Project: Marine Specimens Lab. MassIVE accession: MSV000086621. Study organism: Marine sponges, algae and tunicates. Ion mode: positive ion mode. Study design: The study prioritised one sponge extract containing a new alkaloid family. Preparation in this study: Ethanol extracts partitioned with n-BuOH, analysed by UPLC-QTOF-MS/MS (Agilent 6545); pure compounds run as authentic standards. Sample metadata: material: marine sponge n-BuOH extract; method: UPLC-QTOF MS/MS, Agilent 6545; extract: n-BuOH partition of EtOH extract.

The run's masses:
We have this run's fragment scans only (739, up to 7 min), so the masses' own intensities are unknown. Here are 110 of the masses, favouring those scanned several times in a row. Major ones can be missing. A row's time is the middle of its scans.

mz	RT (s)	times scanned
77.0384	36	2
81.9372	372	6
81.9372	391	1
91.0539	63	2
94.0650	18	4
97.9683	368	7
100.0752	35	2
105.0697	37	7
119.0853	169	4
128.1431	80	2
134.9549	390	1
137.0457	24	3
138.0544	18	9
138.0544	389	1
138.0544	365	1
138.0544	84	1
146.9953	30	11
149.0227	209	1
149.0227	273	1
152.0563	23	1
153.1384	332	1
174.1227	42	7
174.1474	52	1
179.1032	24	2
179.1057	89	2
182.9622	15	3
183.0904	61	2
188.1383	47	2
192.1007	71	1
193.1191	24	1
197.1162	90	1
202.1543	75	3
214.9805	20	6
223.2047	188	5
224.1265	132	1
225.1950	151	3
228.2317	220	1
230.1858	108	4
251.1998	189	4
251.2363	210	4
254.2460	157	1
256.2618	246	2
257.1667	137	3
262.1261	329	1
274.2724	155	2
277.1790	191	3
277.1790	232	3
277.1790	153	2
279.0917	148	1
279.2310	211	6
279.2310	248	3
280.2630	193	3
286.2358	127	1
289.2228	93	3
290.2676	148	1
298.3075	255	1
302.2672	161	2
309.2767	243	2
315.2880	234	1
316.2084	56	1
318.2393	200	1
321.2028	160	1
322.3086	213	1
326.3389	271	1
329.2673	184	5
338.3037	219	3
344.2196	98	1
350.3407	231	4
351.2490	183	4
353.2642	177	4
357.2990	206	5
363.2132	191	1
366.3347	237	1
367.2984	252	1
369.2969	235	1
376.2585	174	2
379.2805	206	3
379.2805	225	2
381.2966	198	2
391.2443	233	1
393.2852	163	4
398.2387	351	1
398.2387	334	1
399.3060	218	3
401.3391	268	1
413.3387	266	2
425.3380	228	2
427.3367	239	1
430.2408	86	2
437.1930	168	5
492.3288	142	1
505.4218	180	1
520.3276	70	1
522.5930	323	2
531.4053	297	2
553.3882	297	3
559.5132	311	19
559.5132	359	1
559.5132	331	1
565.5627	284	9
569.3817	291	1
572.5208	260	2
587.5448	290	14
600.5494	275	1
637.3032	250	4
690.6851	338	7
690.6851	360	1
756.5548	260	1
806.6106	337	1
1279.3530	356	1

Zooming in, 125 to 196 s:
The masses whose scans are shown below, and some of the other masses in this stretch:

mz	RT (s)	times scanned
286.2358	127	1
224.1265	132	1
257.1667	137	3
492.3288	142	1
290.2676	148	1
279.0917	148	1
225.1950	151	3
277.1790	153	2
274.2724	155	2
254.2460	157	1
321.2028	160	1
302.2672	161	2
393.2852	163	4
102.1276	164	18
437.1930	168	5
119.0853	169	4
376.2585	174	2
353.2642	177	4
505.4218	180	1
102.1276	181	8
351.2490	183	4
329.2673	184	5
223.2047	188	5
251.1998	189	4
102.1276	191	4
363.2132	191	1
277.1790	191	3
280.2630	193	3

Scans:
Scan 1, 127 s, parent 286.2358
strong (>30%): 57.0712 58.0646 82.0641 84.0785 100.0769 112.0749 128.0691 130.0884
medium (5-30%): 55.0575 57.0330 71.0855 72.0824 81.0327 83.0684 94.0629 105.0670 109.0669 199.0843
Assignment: C16H32NO3+; most likely C16H31NO3 as [M+H]+. No structure assigned.
Fragment ions:
- m/z 57.0330 C3H5O+
- m/z 57.0712 C4H9+
- m/z 58.0646 C3H8N+
- m/z 71.0855 C5H11+
- m/z 81.0327 C5H5O+
- m/z 82.0641 C5H8N+
- m/z 100.0769 C5H10NO+ loss of C11H22O2
- m/z 112.0749 C6H10NO+ loss of C10H22O2
- m/z 128.0691 C6H10NO2+ loss of C10H22O

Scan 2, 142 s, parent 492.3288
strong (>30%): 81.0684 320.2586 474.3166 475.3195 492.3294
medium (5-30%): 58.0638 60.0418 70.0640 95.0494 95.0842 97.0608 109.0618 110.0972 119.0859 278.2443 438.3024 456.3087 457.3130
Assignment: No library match. Formula: undetermined. Precursor loses H2O to 474.3166, 2 H2O to 456.3087. Fragments with one fitting formula: 119.0859 C9H11+, 110.0972 C7H12N+, 70.0640 C4H8N+, 58.0638 C3H8N+. Often a marker: 70.0640 (proline immonium); isomers are possible.

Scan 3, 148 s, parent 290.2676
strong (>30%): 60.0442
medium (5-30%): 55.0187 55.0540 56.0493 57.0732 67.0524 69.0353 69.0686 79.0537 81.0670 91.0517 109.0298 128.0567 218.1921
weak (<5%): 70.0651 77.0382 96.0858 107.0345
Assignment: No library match. Candidate ion formulas, none certain: C16H36NO3+ 0.54. Assuming C16H36NO3+: assigned product ions: 79.0537 C6H7+, 77.0382 C6H5+, 70.0651 C4H8N+, 69.0686 C5H9+, 60.0442 C2H6NO+, 56.0493 C3H6N+, 55.0540 C4H7+, 55.0187 C3H3O+.

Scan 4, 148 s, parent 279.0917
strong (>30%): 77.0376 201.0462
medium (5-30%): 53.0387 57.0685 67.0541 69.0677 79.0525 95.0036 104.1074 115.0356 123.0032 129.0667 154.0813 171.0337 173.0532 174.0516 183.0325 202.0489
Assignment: Tentatively Triphenylphosphine oxide, O=P(c1ccccc1)(c1ccccc1)c1ccccc1 (C18H15OP, [M+H]+).

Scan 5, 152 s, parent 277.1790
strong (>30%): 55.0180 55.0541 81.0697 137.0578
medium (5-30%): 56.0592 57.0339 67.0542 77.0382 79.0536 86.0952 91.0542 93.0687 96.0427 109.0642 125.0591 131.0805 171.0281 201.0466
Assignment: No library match. Formula: undetermined. Fragments with one fitting formula: 91.0542 C7H7+, 86.0952 C5H12N+, 81.0697 C6H9+, 67.0542 C5H7+, 57.0339 C3H5O+, 55.0541 C4H7+, 55.0180 C3H3O+. Often a marker: 91.0542 (benzyl or tropylium); isomers are possible.

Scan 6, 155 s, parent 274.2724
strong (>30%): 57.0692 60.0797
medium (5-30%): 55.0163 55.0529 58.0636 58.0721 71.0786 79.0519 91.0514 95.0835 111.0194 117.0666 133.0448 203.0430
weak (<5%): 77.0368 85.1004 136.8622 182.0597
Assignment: C16H36NO2+; most likely C16H35NO2 as [M+H]+. No structure assigned.
Fragment ions:
- m/z 55.0529 C4H7+
- m/z 57.0692 C4H9+
- m/z 58.0636 C3H8N+
- m/z 60.0797 C3H10N+
- m/z 85.1004 C6H13+ loss of C10H23NO2

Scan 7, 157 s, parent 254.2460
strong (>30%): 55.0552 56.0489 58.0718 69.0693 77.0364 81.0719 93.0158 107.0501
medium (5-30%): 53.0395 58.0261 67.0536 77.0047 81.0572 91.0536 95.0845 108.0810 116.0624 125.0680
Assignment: Best ion formula, uncertain: C16H32NO+.

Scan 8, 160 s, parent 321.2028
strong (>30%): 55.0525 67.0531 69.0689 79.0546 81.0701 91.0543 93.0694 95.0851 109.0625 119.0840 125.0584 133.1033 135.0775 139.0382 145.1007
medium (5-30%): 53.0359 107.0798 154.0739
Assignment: Best ion formula, uncertain: C19H29O4+.
Fragment ions:
- m/z 67.0531 C5H7+
- m/z 69.0689 C5H9+
- m/z 79.0546 C6H7+
- m/z 81.0701 C6H9+
- m/z 91.0543 C7H7+
- m/z 93.0694 C7H9+
- m/z 95.0851 C7H11+
- m/z 119.0840 C9H11+
- m/z 125.0584 C7H9O2+ loss of C12H20O2
- m/z 139.0382 C7H7O3+ loss of C12H22O
- m/z 145.1007 C11H13+ loss of C8H16O4

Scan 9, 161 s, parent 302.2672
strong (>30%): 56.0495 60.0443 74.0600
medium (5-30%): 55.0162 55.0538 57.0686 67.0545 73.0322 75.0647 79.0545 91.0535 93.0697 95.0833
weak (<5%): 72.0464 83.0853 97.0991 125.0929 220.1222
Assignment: C17H36NO3+; most likely C17H35NO3 as [M+H]+. No structure assigned.
Fragment ions:
- m/z 55.0538 C4H7+
- m/z 56.0495 C3H6N+
- m/z 57.0686 C4H9+
- m/z 60.0443 C2H6NO+
- m/z 67.0545 C5H7+
- m/z 74.0600 C3H8NO+
- m/z 79.0545 C6H7+
- m/z 83.0853 C6H11+
- m/z 91.0535 C7H7+
- m/z 93.0697 C7H9+

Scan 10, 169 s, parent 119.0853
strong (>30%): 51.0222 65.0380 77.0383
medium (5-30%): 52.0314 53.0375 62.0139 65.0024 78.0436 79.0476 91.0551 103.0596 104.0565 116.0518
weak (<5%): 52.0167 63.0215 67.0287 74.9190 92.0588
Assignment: Composition C9H11+; not identified further.
Fragment ions:
- m/z 51.0222 C4H3+ loss of C5H8
- m/z 53.0375 C4H5+ loss of C5H6
- m/z 65.0380 C5H5+ loss of C4H6
- m/z 77.0383 C6H5+ loss of C3H6
- m/z 91.0551 C7H7+ loss of C2H4

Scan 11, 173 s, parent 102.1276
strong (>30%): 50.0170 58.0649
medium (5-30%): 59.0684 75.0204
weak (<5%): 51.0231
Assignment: C6H16N+; most likely C6H15N as [M+H]+. No structure assigned. Likely class: Organonitrogen compounds.
Fragment ions:
- m/z 58.0649 C3H8N+ loss of C3H8

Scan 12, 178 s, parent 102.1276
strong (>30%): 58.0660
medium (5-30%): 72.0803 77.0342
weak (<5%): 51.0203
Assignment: C6H16N+; most likely C6H15N as [M+H]+. No structure assigned. Likely class: Organonitrogen compounds.
Ranked candidates for C6H15N [M+H]+:
- Triethylamine, CCN(CC)CC: 0.38
- hexylamine, CCCCCCN: 0.07
- N,N-dimethylbutylamine, CCCCN(C)C: 0.05
- something else: 0.50
Fragment ions:
- m/z 58.0660 C3H8N+ loss of C3H8
- m/z 72.0803 C4H10N+ loss of C2H6

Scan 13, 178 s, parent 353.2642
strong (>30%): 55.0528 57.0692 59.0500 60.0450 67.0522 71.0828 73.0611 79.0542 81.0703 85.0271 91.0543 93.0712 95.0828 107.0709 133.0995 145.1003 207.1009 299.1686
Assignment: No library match. Formula: undetermined. Fragments with one fitting formula: 93.0712 C7H9+, 91.0543 C7H7+, 81.0703 C6H9+, 79.0542 C6H7+, 60.0450 C2H6NO+, 59.0500 C3H7O+, 57.0692 C4H9+, 55.0528 C4H7+. Often a marker: 91.0543 (benzyl or tropylium); isomers are possible.

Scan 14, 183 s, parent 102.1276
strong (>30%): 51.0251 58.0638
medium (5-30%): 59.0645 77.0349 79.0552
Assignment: C6H16N+; most likely C6H15N as [M+H]+. No structure assigned.
Ranked candidates for C6H15N [M+H]+:
- Triethylamine, CCN(CC)CC: 0.38
- 1,3-Dimethylbutylamine, CC(C)CC(C)N: 0.10
- N,N-dimethylbutylamine, CCCCN(C)C: 0.08
- hexylamine, CCCCCCN: 0.08
- something else: 0.36
Fragment ions:
- m/z 58.0638 C3H8N+ loss of C3H8

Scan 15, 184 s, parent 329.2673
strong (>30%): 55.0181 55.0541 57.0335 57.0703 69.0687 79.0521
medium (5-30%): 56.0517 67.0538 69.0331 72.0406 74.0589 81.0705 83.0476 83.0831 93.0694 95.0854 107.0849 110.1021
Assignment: C19H37O4+; most likely C19H36O4 as [M+H]+. No structure assigned.
Fragment ions:
- m/z 55.0181 C3H3O+
- m/z 55.0541 C4H7+
- m/z 57.0335 C3H5O+
- m/z 57.0703 C4H9+
- m/z 67.0538 C5H7+
- m/z 69.0331 C4H5O+
- m/z 69.0687 C5H9+
- m/z 81.0705 C6H9+
- m/z 83.0476 C5H7O+
- m/z 93.0694 C7H9+
- m/z 95.0854 C7H11+
- m/z 107.0849 C8H11+

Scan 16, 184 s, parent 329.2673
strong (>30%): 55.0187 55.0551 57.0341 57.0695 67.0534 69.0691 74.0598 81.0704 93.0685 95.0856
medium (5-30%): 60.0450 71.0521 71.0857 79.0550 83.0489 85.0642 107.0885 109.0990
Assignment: C19H37O4+; most likely C19H36O4 as [M+H]+. No structure assigned.
Fragment ions:
- m/z 55.0187 C3H3O+
- m/z 55.0551 C4H7+
- m/z 57.0341 C3H5O+
- m/z 57.0695 C4H9+
- m/z 67.0534 C5H7+
- m/z 69.0691 C5H9+
- m/z 71.0857 C5H11+
- m/z 79.0550 C6H7+
- m/z 81.0704 C6H9+
- m/z 83.0489 C5H7O+
- m/z 85.0642 C5H9O+
- m/z 93.0685 C7H9+
- m/z 95.0856 C7H11+

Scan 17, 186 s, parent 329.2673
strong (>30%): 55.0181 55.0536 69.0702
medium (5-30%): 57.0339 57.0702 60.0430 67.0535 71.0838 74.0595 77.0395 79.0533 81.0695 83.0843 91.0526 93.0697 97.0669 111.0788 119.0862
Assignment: C19H37O4+; most likely C19H36O4 as [M+H]+. No structure assigned.
Fragment ions:
- m/z 55.0181 C3H3O+
- m/z 55.0536 C4H7+
- m/z 57.0339 C3H5O+
- m/z 57.0702 C4H9+
- m/z 67.0535 C5H7+
- m/z 69.0702 C5H9+
- m/z 77.0395 C6H5+
- m/z 79.0533 C6H7+
- m/z 81.0695 C6H9+
- m/z 83.0843 C6H11+
- m/z 93.0697 C7H9+
- m/z 119.0862 C9H11+

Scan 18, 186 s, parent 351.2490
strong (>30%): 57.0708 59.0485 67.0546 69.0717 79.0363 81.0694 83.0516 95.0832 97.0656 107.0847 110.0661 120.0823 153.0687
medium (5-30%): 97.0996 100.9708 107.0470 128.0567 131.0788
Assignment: Elutes with scan 15, and together they fit one molecule, C19H36O4, as [M+H]+ there and [M+Na]+ here. Without that clue: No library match. Formula: undetermined. Fragments with one fitting formula: 97.0996 C7H13+, 67.0546 C5H7+, 59.0485 C3H7O+, 57.0708 C4H9+.

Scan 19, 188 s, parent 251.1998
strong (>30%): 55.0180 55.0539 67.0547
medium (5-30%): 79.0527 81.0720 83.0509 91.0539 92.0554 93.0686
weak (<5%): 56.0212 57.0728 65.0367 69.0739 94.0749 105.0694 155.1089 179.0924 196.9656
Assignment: Composition C16H27O2+; not identified further.
Fragment ions:
- m/z 55.0180 C3H3O+ loss of C13H24O
- m/z 55.0539 C4H7+ loss of C12H20O2
- m/z 67.0547 C5H7+ loss of C11H20O2
- m/z 79.0527 C6H7+ loss of C10H20O2
- m/z 91.0539 C7H7+ loss of C9H20O2
- m/z 93.0686 C7H9+ loss of C9H18O2

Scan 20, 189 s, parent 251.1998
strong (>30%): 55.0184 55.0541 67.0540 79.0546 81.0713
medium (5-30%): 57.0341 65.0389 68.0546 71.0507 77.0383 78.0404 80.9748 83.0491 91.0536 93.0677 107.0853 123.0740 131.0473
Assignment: Composition C16H27O2+; not identified further.
Fragment ions:
- m/z 55.0184 C3H3O+ loss of C13H24O
- m/z 55.0541 C4H7+ loss of C12H20O2
- m/z 57.0341 C3H5O+ loss of C13H22O
- m/z 65.0389 C5H5+ loss of C11H22O2
- m/z 67.0540 C5H7+ loss of C11H20O2
- m/z 77.0383 C6H5+ loss of C10H22O2
- m/z 79.0546 C6H7+ loss of C10H20O2
- m/z 83.0491 C5H7O+ loss of C11H20O
- m/z 91.0536 C7H7+ loss of C9H20O2
- m/z 107.0853 C8H11+ loss of C8H16O2

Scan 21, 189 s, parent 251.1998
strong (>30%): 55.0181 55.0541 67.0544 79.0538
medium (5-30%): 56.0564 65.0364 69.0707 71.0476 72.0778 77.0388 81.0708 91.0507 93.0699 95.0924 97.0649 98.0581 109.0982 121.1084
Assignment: Composition C16H27O2+; not identified further.
Fragment ions:
- m/z 55.0181 C3H3O+ loss of C13H24O
- m/z 55.0541 C4H7+ loss of C12H20O2
- m/z 67.0544 C5H7+ loss of C11H20O2
- m/z 69.0707 C5H9+ loss of C11H18O2
- m/z 71.0476 C4H7O+ loss of C12H20O
- m/z 77.0388 C6H5+ loss of C10H22O2
- m/z 79.0538 C6H7+ loss of C10H20O2
- m/z 81.0708 C6H9+ loss of C10H18O2
- m/z 93.0699 C7H9+ loss of C9H18O2
- m/z 97.0649 C6H9O+ loss of C10H18O

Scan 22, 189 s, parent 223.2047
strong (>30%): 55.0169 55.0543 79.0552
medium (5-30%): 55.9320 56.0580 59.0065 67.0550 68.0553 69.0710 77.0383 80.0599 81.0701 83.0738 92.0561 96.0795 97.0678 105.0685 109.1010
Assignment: Composition C15H27O+; not identified further.
Fragment ions:
- m/z 55.0169 C3H3O+ loss of C12H24
- m/z 55.0543 C4H7+ loss of C11H20O
- m/z 67.0550 C5H7+ loss of C10H20O
- m/z 69.0710 C5H9+ loss of C10H18O
- m/z 77.0383 C6H5+
- m/z 79.0552 C6H7+ loss of C9H20O
- m/z 81.0701 C6H9+ loss of C9H18O
- m/z 105.0685 C8H9+
- m/z 109.1010 C8H13+ loss of C7H14O

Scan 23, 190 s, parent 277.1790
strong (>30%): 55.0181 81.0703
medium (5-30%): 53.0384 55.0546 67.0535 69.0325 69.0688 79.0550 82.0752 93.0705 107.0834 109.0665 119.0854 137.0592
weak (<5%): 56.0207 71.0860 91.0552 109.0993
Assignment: Composition C17H25O3+; not identified further.
Fragment ions:
- m/z 53.0384 C4H5+
- m/z 55.0181 C3H3O+
- m/z 55.0546 C4H7+
- m/z 67.0535 C5H7+
- m/z 69.0325 C4H5O+
- m/z 69.0688 C5H9+
- m/z 71.0860 C5H11+
- m/z 79.0550 C6H7+ loss of C11H18O3
- m/z 81.0703 C6H9+ loss of C11H16O3
- m/z 91.0552 C7H7+ loss of C10H18O3
- m/z 93.0705 C7H9+ loss of C10H16O3
- m/z 119.0854 C9H11+ loss of C8H14O3
- m/z 137.0592 C8H9O2+ loss of C9H16O

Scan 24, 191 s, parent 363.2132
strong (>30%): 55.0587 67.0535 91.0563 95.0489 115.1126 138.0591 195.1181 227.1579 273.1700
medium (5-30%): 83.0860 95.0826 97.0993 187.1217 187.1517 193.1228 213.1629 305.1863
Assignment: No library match. Candidate ion formulas, none certain: C17H35N2O2S2+ 0.08. Fragments with one fitting formula: 115.1126 C7H15O+, 83.0860 C6H11+.

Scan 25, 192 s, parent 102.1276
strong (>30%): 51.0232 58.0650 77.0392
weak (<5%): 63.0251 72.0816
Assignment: C6H16N+; most likely C6H15N as [M+H]+. No structure assigned.
Ranked candidates:
- Triethylamine, CCN(CC)CC as [M+H]+: 0.40
- trimethyl(propyl)azanium, CCC[N+](C)(C)C as [M]+: 0.22
- N,N-dimethylbutylamine, CCCCN(C)C as [M+H]+: 0.05
- diethyl(dimethyl)azanium, CC[N+](C)(C)CC as [M]+: 0.04
- something else: 0.29
Fragment ions:
- m/z 58.0650 C3H8N+ loss of C3H8

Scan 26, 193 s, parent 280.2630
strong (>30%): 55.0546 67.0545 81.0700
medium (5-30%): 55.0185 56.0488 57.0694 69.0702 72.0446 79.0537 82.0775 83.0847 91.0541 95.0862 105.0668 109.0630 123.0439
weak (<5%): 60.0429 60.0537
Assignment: Composition C18H34NO+; not identified further.
Fragment ions:
- m/z 55.0185 C3H3O+
- m/z 55.0546 C4H7+
- m/z 56.0488 C3H6N+
- m/z 57.0694 C4H9+
- m/z 60.0429 C2H6NO+
- m/z 67.0545 C5H7+
- m/z 69.0702 C5H9+
- m/z 72.0446 C3H6NO+
- m/z 79.0537 C6H7+
- m/z 81.0700 C6H9+ loss of C12H25NO
- m/z 83.0847 C6H11+ loss of C12H23NO
- m/z 91.0541 C7H7+
- m/z 95.0862 C7H11+ loss of C11H23NO

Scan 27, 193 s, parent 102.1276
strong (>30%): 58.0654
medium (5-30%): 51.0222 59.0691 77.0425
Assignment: C6H16N+; most likely C6H15N as [M+H]+. No structure assigned.
Ranked candidates for C6H15N [M+H]+:
- Triethylamine, CCN(CC)CC: 0.35
- Dipropylamine, CCCNCCC: 0.11
- 1,3-Dimethylbutylamine, CC(C)CC(C)N: 0.09
- N,N-dimethylbutylamine, CCCCN(C)C: 0.07
- something else: 0.38
Fragment ions:
- m/z 58.0654 C3H8N+ loss of C3H8

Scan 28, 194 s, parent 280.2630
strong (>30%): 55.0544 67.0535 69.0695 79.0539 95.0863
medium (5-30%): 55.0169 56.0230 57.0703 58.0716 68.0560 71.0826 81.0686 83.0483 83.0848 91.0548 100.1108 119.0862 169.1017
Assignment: Composition C18H34NO+; not identified further.
Fragment ions:
- m/z 55.0169 C3H3O+
- m/z 55.0544 C4H7+
- m/z 57.0703 C4H9+
- m/z 67.0535 C5H7+
- m/z 69.0695 C5H9+
- m/z 79.0539 C6H7+
- m/z 81.0686 C6H9+ loss of C12H25NO
- m/z 83.0483 C5H7O+ loss of C13H27N
- m/z 83.0848 C6H11+ loss of C12H23NO
- m/z 91.0548 C7H7+
- m/z 95.0863 C7H11+ loss of C11H23NO
- m/z 100.1108 C6H14N+ loss of C12H20O
- m/z 119.0862 C9H11+

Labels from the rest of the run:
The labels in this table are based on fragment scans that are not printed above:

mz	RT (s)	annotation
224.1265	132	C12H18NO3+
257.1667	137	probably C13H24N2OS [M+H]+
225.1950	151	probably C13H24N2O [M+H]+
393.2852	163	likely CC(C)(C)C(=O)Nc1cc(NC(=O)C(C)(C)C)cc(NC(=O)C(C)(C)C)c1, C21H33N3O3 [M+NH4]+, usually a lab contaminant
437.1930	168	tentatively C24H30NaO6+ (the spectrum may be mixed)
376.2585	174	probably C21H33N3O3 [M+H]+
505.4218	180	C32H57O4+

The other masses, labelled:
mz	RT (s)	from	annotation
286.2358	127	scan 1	probably C16H31NO3 [M+H]+
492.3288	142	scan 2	not assigned
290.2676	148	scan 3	not assigned
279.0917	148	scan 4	tentatively Triphenylphosphine oxide, C18H15OP [M+H]+, usually a lab contaminant
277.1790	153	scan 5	not assigned
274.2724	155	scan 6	probably C16H35NO2 [M+H]+
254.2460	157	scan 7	tentatively C16H32NO+
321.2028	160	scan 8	tentatively C19H29O4+
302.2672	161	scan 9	probably C17H35NO3 [M+H]+
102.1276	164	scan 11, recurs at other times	probably C6H15N [M+H]+ (perhaps background, or a peak's tail)
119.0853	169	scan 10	C9H11+
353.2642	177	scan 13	not assigned
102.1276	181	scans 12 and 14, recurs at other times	probably C6H15N [M+H]+ (perhaps background, or a peak's tail)
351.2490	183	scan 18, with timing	probably [M+Na]+ of the molecule that gives 329.2673 (C19H36O4)
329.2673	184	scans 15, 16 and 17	probably C19H36O4 [M+H]+
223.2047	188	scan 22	C15H27O+
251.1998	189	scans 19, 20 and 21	C16H27O2+
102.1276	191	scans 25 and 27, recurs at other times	probably C6H15N [M+H]+ (perhaps background, or a peak's tail)
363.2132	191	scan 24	not assigned
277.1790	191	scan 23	C17H25O3+
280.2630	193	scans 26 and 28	C18H34NO+

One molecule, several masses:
- At 184 s, 2 masses probably come from one molecule, C19H36O4: 329.2673 [M+H]+ and 351.2490 [M+Na]+.